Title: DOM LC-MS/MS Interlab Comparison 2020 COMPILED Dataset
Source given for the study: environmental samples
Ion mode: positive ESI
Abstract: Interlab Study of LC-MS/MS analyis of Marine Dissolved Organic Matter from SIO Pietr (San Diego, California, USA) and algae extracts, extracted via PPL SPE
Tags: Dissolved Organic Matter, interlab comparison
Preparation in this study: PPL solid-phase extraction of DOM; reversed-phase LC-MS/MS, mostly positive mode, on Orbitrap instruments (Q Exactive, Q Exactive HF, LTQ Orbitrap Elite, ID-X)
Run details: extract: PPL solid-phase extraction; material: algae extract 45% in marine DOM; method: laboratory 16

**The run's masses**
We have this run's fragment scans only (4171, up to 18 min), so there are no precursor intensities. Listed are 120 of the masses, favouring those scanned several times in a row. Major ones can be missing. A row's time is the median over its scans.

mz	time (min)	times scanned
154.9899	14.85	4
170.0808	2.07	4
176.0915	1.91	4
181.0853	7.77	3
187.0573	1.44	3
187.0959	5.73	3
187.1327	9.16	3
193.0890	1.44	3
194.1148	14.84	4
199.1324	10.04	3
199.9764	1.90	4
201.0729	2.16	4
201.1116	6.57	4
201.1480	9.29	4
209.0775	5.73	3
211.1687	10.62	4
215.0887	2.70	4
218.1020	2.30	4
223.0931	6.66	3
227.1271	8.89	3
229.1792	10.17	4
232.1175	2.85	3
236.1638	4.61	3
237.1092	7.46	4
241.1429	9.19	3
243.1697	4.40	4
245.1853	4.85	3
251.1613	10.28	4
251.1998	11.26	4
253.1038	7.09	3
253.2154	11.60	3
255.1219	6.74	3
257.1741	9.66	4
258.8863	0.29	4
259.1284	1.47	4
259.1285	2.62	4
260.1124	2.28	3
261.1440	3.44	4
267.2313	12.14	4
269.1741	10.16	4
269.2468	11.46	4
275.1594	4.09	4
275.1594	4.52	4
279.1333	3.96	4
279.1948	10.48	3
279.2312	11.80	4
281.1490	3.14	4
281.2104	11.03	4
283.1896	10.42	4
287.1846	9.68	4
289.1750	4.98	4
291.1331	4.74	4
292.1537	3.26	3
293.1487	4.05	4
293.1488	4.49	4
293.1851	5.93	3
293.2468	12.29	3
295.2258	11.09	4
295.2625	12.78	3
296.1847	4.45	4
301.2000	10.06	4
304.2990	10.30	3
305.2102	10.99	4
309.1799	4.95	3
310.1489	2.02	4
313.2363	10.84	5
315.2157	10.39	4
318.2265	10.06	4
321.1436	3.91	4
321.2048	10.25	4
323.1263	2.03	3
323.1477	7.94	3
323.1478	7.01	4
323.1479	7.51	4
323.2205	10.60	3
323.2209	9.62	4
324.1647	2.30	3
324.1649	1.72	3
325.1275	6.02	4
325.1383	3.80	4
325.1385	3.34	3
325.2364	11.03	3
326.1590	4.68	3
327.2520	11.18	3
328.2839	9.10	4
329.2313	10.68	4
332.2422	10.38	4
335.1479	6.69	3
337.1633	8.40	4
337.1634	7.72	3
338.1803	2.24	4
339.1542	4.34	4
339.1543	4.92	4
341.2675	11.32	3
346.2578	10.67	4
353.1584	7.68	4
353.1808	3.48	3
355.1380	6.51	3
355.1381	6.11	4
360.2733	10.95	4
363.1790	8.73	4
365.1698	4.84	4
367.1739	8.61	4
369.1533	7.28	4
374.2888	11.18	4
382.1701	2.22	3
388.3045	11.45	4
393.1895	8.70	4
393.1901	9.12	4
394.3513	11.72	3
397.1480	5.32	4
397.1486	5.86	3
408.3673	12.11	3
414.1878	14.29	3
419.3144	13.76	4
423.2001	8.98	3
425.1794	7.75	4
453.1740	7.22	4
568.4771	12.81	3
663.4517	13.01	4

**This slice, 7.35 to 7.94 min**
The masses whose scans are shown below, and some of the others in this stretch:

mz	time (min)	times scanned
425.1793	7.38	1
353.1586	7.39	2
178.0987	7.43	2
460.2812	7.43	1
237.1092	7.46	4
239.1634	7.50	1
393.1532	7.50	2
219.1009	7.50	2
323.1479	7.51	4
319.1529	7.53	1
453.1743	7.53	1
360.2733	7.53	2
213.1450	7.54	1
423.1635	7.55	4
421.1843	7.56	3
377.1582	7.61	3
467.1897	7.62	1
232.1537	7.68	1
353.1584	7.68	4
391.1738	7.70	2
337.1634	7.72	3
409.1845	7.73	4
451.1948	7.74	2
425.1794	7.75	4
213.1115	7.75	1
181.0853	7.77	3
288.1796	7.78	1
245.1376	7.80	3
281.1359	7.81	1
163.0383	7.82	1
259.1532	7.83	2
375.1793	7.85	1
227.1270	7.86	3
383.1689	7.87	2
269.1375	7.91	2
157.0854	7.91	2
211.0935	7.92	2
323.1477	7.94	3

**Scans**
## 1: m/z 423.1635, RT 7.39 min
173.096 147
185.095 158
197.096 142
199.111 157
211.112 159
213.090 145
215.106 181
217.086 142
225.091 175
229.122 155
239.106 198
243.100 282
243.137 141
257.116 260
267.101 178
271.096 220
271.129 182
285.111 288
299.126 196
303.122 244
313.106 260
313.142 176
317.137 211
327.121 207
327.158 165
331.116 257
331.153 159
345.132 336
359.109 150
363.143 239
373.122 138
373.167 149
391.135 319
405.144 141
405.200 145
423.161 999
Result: C21H27O9+; most likely C21H26O9 as [M+H]+. No structure assigned.
Peaks:
423.161 = C21H27O9+ (precursor)
363.143 = C19H23O7+ loss of C2H4O2
345.132 = C19H21O6+ loss of C2H6O3
331.153 = C19H23O5+ loss of C2H4O4
331.116 = C18H19O6+ loss of C3H8O3
327.158 = C20H23O4+ loss of CH4O5
327.121 = C19H19O5+
317.137 = C18H21O5+
313.142 = C19H21O4+
313.106 = C18H17O5+
303.122 = C17H19O5+
299.126 = C18H19O4+
285.111 = C17H17O4+
271.096 = C16H15O4+
257.116 = C16H17O3+
243.137 = C16H19O2+
243.100 = C15H15O3+
239.106 = C16H15O2+
229.122 = C15H17O2+
217.086 = C13H13O3+
215.106 = C14H15O2+
213.090 = C14H13O2+
211.112 = C15H15O+
199.111 = C14H15O+
197.096 = C14H13O+
185.095 = C13H13O+
173.096 = C12H13O+

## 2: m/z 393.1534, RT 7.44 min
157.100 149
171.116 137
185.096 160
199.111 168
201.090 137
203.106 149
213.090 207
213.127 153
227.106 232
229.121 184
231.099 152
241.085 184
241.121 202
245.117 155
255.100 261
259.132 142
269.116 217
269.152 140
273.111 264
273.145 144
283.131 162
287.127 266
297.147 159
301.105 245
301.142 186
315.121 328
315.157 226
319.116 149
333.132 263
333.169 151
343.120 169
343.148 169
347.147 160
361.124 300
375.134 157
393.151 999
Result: C20H25O8+; most likely C20H24O8 as [M+H]+. No structure assigned.
Peaks:
393.151 = C20H25O8+ (precursor)
347.147 = C19H23O6+ loss of CH2O2
333.132 = C18H21O6+ loss of C2H4O2
319.116 = C17H19O6+ loss of C3H6O2
315.157 = C19H23O4+ loss of CH2O4
315.121 = C18H19O5+ loss of C2H6O3
301.142 = C18H21O4+ loss of C2H4O4
301.105 = C17H17O5+ loss of C3H8O3
297.147 = C19H21O3+ loss of CH4O5
287.127 = C17H19O4+
273.111 = C16H17O4+
269.152 = C18H21O2+
269.116 = C17H17O3+
259.132 = C16H19O3+
255.100 = C16H15O3+
245.117 = C15H17O3+
241.121 = C16H17O2+
241.085 = C15H13O3+
229.121 = C15H17O2+
227.106 = C15H15O2+
213.127 = C15H17O+
213.090 = C14H13O2+
203.106 = C13H15O2+
201.090 = C13H13O2+
199.111 = C14H15O+
185.096 = C13H13O+
171.116 = C13H15+
157.100 = C12H13+

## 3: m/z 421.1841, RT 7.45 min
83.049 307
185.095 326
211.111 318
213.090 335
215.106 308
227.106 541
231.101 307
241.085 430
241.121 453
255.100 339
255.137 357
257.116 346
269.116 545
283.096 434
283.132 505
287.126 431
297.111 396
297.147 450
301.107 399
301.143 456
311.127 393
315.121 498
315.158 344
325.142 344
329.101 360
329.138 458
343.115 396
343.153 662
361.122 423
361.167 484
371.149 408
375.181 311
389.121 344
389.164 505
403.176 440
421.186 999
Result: C22H29O8+; most likely C22H28O8 as [M+H]+. No structure assigned.
Peaks:
421.186 = C22H29O8+ (precursor)
343.153 = C20H23O5+ loss of C2H6O3
329.138 = C19H21O5+ loss of C3H8O3
325.142 = C20H21O4+
315.158 = C19H23O4+
315.121 = C18H19O5+
311.127 = C19H19O4+
301.143 = C18H21O4+
301.107 = C17H17O5+
297.147 = C19H21O3+
287.126 = C17H19O4+
283.132 = C18H19O3+
269.116 = C17H17O3+
257.116 = C16H17O3+
255.137 = C17H19O2+
255.100 = C16H15O3+
241.121 = C16H17O2+
241.085 = C15H13O3+
231.101 = C14H15O3+
227.106 = C15H15O2+
215.106 = C14H15O2+
213.090 = C14H13O2+
211.111 = C15H15O+
185.095 = C13H13O+
83.049 = C5H7O+

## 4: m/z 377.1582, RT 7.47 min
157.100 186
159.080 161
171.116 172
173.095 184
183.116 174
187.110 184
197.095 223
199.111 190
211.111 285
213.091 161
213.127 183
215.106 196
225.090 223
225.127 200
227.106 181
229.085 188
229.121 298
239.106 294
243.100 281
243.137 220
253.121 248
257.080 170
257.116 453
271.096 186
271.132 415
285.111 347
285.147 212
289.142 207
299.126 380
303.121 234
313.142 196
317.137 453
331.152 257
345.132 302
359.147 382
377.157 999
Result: C20H25O7+; most likely C20H24O7 as [M+H]+. No structure assigned.
Peaks:
377.157 = C20H25O7+ (precursor)
359.147 = C20H23O6+ loss of H2O
345.132 = C19H21O6+ loss of CH4O
317.137 = C18H21O5+ loss of C2H4O2
313.142 = C19H21O4+ loss of CH2O2 + H2O
303.121 = C17H19O5+ loss of C3H6O2
299.126 = C18H19O4+ loss of C2H6O3
289.142 = C17H21O4+ loss of C3H4O3
285.147 = C18H21O3+ loss of C2H4O4
285.111 = C17H17O4+ loss of C3H8O3
271.132 = C17H19O3+
271.096 = C16H15O4+
257.116 = C16H17O3+
257.080 = C15H13O4+
253.121 = C17H17O2+
243.137 = C16H19O2+
243.100 = C15H15O3+
239.106 = C16H15O2+
229.121 = C15H17O2+
229.085 = C14H13O3+
227.106 = C15H15O2+
225.127 = C16H17O+
225.090 = C15H13O2+
215.106 = C14H15O2+
213.127 = C15H17O+
213.091 = C14H13O2+
211.111 = C15H15O+
199.111 = C14H15O+
197.095 = C14H13O+
187.110 = C13H15O+
183.116 = C14H15+
173.095 = C12H13O+
171.116 = C13H15+
159.080 = C11H11O+
157.100 = C12H13+

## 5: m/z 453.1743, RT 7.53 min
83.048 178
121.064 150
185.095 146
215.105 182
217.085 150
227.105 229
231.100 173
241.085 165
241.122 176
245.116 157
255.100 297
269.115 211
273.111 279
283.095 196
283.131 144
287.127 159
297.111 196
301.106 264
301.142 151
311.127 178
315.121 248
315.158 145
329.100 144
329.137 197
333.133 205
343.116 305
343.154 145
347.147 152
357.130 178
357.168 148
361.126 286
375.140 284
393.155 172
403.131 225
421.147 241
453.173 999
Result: C22H29O10+; most likely C22H28O10 as [M+H]+. No structure assigned.
Peaks:
453.173 = C22H29O10+ (precursor)
421.147 = C21H25O9+ loss of CH4O
361.126 = C19H21O7+ loss of C3H8O3
357.168 = C21H25O5+ loss of CH4O5
347.147 = C19H23O6+
343.116 = C19H19O6+
333.133 = C18H21O6+
329.137 = C19H21O5+
315.158 = C19H23O4+
315.121 = C18H19O5+
311.127 = C19H19O4+
301.142 = C18H21O4+
301.106 = C17H17O5+
287.127 = C17H19O4+
283.131 = C18H19O3+
273.111 = C16H17O4+
269.115 = C17H17O3+
255.100 = C16H15O3+
245.116 = C15H17O3+
241.122 = C16H17O2+
241.085 = C15H13O3+
231.100 = C14H15O3+
227.105 = C15H15O2+
217.085 = C13H13O3+
215.105 = C14H15O2+
185.095 = C13H13O+
121.064 = C8H9O+
83.048 = C5H7O+

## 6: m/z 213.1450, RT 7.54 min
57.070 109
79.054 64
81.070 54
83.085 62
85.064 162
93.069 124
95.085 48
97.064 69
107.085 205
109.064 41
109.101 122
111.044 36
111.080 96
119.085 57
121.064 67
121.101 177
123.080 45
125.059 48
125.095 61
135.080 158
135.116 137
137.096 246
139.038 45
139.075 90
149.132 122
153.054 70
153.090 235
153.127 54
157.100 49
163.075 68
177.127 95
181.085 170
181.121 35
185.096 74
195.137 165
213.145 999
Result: Small ions: 139.075 C8H11O2+, 137.096 C9H13O+, 57.070 C4H9+.

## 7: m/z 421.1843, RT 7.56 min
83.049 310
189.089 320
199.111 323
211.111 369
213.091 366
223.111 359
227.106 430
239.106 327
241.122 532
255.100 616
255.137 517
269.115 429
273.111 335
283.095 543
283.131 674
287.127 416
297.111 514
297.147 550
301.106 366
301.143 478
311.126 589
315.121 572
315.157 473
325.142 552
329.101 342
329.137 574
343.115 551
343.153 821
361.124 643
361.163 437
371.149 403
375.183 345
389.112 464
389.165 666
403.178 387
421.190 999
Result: C22H29O8+; most likely C22H28O8 as [M+H]+. No structure assigned.
Peaks:
361.163 = C20H25O6+ loss of C2H4O2
343.153 = C20H23O5+ loss of C2H6O3
343.115 = C19H19O6+
329.137 = C19H21O5+ loss of C3H8O3
325.142 = C20H21O4+
315.157 = C19H23O4+
315.121 = C18H19O5+
311.126 = C19H19O4+
301.143 = C18H21O4+
301.106 = C17H17O5+
297.147 = C19H21O3+
287.127 = C17H19O4+
283.131 = C18H19O3+
273.111 = C16H17O4+
255.137 = C17H19O2+
255.100 = C16H15O3+
241.122 = C16H17O2+
239.106 = C16H15O2+
227.106 = C15H15O2+
223.111 = C16H15O+
213.091 = C14H13O2+
211.111 = C15H15O+
199.111 = C14H15O+
189.089 = C12H13O2+
83.049 = C5H7O+

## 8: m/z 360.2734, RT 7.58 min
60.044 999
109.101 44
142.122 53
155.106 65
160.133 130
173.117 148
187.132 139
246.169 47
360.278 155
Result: C19H38NO5+; most likely C19H37NO5 as [M+H]+. No structure assigned.
Peaks:
246.169 = C12H24NO4+
187.132 = C10H19O3+
173.117 = C9H17O3+
160.133 = C8H18NO2+
155.106 = C9H15O2+
142.122 = C8H16NO+
109.101 = C8H13+
60.044 = C2H6NO+

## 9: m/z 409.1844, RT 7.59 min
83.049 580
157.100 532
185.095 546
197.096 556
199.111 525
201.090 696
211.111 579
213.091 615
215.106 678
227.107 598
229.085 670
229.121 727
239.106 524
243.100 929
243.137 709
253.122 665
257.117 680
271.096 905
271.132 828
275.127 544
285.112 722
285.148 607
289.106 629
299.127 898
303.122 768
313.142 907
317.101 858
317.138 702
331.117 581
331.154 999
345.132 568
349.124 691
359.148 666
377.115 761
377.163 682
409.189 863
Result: C21H29O8+; most likely C21H28O8 as [M+H]+. No structure assigned.
Peaks:
409.189 = C21H29O8+ (precursor)
359.148 = C20H23O6+
345.132 = C19H21O6+
331.154 = C19H23O5+ loss of C2H6O3
331.117 = C18H19O6+
317.138 = C18H21O5+ loss of C3H8O3
313.142 = C19H21O4+
303.122 = C17H19O5+
299.127 = C18H19O4+
289.106 = C16H17O5+
285.148 = C18H21O3+
275.127 = C16H19O4+
271.132 = C17H19O3+
257.117 = C16H17O3+
243.137 = C16H19O2+
243.100 = C15H15O3+
229.121 = C15H17O2+
229.085 = C14H13O3+
227.107 = C15H15O2+
215.106 = C14H15O2+
213.091 = C14H13O2+
211.111 = C15H15O+
201.090 = C13H13O2+
199.111 = C14H15O+
197.096 = C14H13O+
185.095 = C13H13O+
157.100 = C12H13+
83.049 = C5H7O+

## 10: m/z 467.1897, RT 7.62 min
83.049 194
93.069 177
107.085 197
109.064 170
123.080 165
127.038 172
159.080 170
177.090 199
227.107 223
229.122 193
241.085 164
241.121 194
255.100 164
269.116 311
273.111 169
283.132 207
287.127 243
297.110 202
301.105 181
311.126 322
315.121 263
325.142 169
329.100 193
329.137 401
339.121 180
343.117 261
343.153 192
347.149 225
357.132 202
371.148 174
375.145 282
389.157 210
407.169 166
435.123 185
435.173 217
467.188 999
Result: Ion formula C23H31O10+; adduct and structure open.
Peaks:
467.188 = C23H31O10+ (precursor)
407.169 = C21H27O8+ loss of C2H4O2
389.157 = C21H25O7+ loss of C2H6O3
371.148 = C21H23O6+
357.132 = C20H21O6+
343.153 = C20H23O5+
339.121 = C20H19O5+
329.137 = C19H21O5+
325.142 = C20H21O4+
315.121 = C18H19O5+
301.105 = C17H17O5+
287.127 = C17H19O4+
283.132 = C18H19O3+
273.111 = C16H17O4+
269.116 = C17H17O3+
255.100 = C16H15O3+
241.121 = C16H17O2+
241.085 = C15H13O3+
229.122 = C15H17O2+
227.107 = C15H15O2+
177.090 = C11H13O2+
159.080 = C11H11O+
127.038 = C6H7O3+
123.080 = C8H11O+
109.064 = C7H9O+
107.085 = C8H11+
93.069 = C7H9+
83.049 = C5H7O+

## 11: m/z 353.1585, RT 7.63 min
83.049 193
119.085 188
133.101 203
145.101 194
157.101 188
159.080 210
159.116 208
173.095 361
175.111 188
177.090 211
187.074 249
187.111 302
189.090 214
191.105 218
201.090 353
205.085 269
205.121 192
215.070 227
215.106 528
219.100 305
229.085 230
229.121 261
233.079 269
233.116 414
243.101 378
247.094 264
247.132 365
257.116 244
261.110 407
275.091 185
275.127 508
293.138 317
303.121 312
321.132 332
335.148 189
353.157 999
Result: C18H25O7+; most likely C18H24O7 as [M+H]+. No structure assigned.
Peaks:
353.157 = C18H25O7+ (precursor)
335.148 = C18H23O6+ loss of H2O
321.132 = C17H21O6+ loss of CH4O
303.121 = C17H19O5+
293.138 = C16H21O5+ loss of C2H4O2
275.127 = C16H19O4+ loss of C2H6O3
275.091 = C15H15O5+
257.116 = C16H17O3+
247.132 = C15H19O3+
243.101 = C15H15O3+
233.116 = C14H17O3+
233.079 = C13H13O4+
229.121 = C15H17O2+
219.100 = C13H15O3+
215.106 = C14H15O2+
205.121 = C13H17O2+
205.085 = C12H13O3+
201.090 = C13H13O2+
191.105 = C12H15O2+
189.090 = C12H13O2+
187.111 = C13H15O+
187.074 = C12H11O2+
177.090 = C11H13O2+
175.111 = C12H15O+
173.095 = C12H13O+
159.116 = C12H15+
159.080 = C11H11O+
157.101 = C12H13+
145.101 = C11H13+
133.101 = C10H13+
119.085 = C9H11+
83.049 = C5H7O+

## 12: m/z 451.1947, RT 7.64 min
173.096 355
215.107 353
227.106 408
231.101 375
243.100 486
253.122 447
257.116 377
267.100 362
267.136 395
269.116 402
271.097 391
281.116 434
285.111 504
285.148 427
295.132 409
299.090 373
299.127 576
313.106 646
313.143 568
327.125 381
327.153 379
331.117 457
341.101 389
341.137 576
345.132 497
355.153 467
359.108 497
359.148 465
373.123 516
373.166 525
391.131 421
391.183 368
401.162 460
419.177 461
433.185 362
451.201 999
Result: Ion formula C23H31O9+; adduct and structure open.
Peaks:
359.148 = C20H23O6+ loss of C3H8O3
355.153 = C21H23O5+
345.132 = C19H21O6+
341.137 = C20H21O5+
331.117 = C18H19O6+
313.143 = C19H21O4+
299.127 = C18H19O4+
285.148 = C18H21O3+
285.111 = C17H17O4+
269.116 = C17H17O3+
267.136 = C18H19O2+
257.116 = C16H17O3+
253.122 = C17H17O2+
243.100 = C15H15O3+
231.101 = C14H15O3+
227.106 = C15H15O2+
215.107 = C14H15O2+
173.096 = C12H13O+

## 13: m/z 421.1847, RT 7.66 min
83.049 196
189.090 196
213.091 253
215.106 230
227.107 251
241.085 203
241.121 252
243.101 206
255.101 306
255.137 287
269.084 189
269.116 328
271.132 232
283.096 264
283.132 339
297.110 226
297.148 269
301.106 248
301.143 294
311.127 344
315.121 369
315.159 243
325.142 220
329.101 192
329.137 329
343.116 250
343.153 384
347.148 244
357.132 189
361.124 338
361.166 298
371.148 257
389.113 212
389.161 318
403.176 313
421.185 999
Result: C22H29O8+; most likely C22H28O8 as [M+H]+. No structure assigned.
Peaks:
421.185 = C22H29O8+ (precursor)
371.148 = C21H23O6+
357.132 = C20H21O6+
347.148 = C19H23O6+ loss of C3H6O2
343.153 = C20H23O5+ loss of C2H6O3
343.116 = C19H19O6+
329.137 = C19H21O5+ loss of C3H8O3
325.142 = C20H21O4+
315.159 = C19H23O4+
315.121 = C18H19O5+
311.127 = C19H19O4+
301.143 = C18H21O4+
301.106 = C17H17O5+
297.148 = C19H21O3+
283.132 = C18H19O3+
271.132 = C17H19O3+
269.116 = C17H17O3+
255.137 = C17H19O2+
255.101 = C16H15O3+
243.101 = C15H15O3+
241.121 = C16H17O2+
241.085 = C15H13O3+
227.107 = C15H15O2+
215.106 = C14H15O2+
213.091 = C14H13O2+
189.090 = C12H13O2+
83.049 = C5H7O+

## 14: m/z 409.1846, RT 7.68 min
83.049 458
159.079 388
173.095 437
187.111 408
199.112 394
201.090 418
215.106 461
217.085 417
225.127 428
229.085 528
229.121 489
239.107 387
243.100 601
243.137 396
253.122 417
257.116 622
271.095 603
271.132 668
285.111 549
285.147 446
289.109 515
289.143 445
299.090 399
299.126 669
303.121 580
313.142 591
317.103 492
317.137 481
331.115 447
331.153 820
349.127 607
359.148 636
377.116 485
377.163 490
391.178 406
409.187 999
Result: C21H29O8+; most likely C21H28O8 as [M+H]+. No structure assigned.
Peaks:
409.187 = C21H29O8+ (precursor)
359.148 = C20H23O6+
349.127 = C18H21O7+ loss of C3H8O
331.153 = C19H23O5+ loss of C2H6O3
317.137 = C18H21O5+ loss of C3H8O3
313.142 = C19H21O4+
303.121 = C17H19O5+
299.126 = C18H19O4+
289.143 = C17H21O4+
285.147 = C18H21O3+
271.132 = C17H19O3+
257.116 = C16H17O3+
243.137 = C16H19O2+
243.100 = C15H15O3+
229.121 = C15H17O2+
229.085 = C14H13O3+
225.127 = C16H17O+
217.085 = C13H13O3+
215.106 = C14H15O2+
201.090 = C13H13O2+
199.112 = C14H15O+
187.111 = C13H15O+
173.095 = C12H13O+
159.079 = C11H11O+
83.049 = C5H7O+

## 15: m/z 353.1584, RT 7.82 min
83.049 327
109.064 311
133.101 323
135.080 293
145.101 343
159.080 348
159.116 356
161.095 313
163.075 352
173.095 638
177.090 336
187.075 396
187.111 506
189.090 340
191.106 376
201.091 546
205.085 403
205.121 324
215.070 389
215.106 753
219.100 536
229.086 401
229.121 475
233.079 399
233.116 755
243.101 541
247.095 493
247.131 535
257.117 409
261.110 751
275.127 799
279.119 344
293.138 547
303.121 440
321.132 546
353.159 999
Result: C18H25O7+; most likely C18H24O7 as [M+H]+. No structure assigned.
Peaks:
353.159 = C18H25O7+ (precursor)
321.132 = C17H21O6+ loss of CH4O
303.121 = C17H19O5+
275.127 = C16H19O4+ loss of C2H6O3
257.117 = C16H17O3+
247.131 = C15H19O3+
247.095 = C14H15O4+
243.101 = C15H15O3+
233.116 = C14H17O3+
233.079 = C13H13O4+
229.121 = C15H17O2+
219.100 = C13H15O3+
215.106 = C14H15O2+
205.121 = C13H17O2+
205.085 = C12H13O3+
201.091 = C13H13O2+
191.106 = C12H15O2+
189.090 = C12H13O2+
187.111 = C13H15O+
187.075 = C12H11O2+
177.090 = C11H13O2+
173.095 = C12H13O+
163.075 = C10H11O2+
161.095 = C11H13O+
159.116 = C12H15+
159.080 = C11H11O+
145.101 = C11H13+
135.080 = C9H11O+
133.101 = C10H13+
109.064 = C7H9O+
83.049 = C5H7O+

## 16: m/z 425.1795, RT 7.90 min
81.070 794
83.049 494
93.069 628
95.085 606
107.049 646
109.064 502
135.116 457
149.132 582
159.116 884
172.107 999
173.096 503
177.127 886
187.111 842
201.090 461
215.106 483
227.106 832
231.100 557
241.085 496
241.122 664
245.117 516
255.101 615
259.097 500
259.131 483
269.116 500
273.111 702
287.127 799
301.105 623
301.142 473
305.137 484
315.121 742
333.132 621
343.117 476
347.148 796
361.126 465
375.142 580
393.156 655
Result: Best ion formula, uncertain: C21H29O9+.
Peaks:
375.142 = C20H23O7+
361.126 = C19H21O7+
347.148 = C19H23O6+ loss of C2H6O3
343.117 = C19H19O6+
333.132 = C18H21O6+ loss of C3H8O3
315.121 = C18H19O5+
305.137 = C17H21O5+
301.142 = C18H21O4+
287.127 = C17H19O4+
273.111 = C16H17O4+
245.117 = C15H17O3+
241.122 = C16H17O2+
231.100 = C14H15O3+
227.106 = C15H15O2+
215.106 = C14H15O2+
201.090 = C13H13O2+
187.111 = C13H15O+
177.127 = C12H17O+
173.096 = C12H13O+
159.116 = C12H15+
149.132 = C11H17+
135.116 = C10H15+
109.064 = C7H9O+
107.049 = C7H7O+
95.085 = C7H11+
93.069 = C7H9+
83.049 = C5H7O+
81.070 = C6H9+

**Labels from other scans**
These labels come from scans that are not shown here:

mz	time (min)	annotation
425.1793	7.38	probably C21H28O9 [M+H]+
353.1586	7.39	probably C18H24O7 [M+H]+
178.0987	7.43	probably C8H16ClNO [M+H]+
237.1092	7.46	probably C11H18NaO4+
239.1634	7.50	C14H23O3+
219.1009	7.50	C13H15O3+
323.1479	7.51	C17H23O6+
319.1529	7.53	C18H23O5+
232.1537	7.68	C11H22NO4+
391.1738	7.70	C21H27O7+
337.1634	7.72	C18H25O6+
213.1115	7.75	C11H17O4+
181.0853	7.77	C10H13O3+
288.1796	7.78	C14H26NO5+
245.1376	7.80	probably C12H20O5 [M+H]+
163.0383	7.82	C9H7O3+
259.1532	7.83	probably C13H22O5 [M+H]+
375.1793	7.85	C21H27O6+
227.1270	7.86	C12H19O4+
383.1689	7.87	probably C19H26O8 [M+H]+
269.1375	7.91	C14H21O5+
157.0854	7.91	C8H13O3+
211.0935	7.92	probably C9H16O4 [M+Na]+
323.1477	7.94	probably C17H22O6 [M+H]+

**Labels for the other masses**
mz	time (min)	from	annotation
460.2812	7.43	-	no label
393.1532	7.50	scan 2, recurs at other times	probably C20H24O8 [M+H]+ (perhaps background, or a peak's tail)
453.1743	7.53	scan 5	probably C22H28O10 [M+H]+
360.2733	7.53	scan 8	probably C19H37NO5 [M+H]+
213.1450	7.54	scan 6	no label
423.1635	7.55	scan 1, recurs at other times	probably C21H26O9 [M+H]+ (perhaps background, or a peak's tail)
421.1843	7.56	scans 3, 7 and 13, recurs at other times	probably C22H28O8 [M+H]+ (perhaps background, or a peak's tail)
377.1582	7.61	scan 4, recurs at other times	probably C20H24O7 [M+H]+ (perhaps background, or a peak's tail)
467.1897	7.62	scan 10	C23H31O10+
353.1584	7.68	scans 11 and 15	probably C18H24O7 [M+H]+
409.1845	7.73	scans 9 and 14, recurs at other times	probably C21H28O8 [M+H]+ (perhaps background, or a peak's tail)
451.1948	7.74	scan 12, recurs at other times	C23H31O9+ (perhaps background, or a peak's tail)
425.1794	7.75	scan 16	tentatively C21H29O9+
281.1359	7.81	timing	probably [M+Na]+ of the molecule that gives 259.1532 (C13H22O5)

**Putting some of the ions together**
- At 7.83 min, 2 masses probably come from one molecule, C13H22O5: 259.1532 [M+H]+ and 281.1359 [M+Na]+.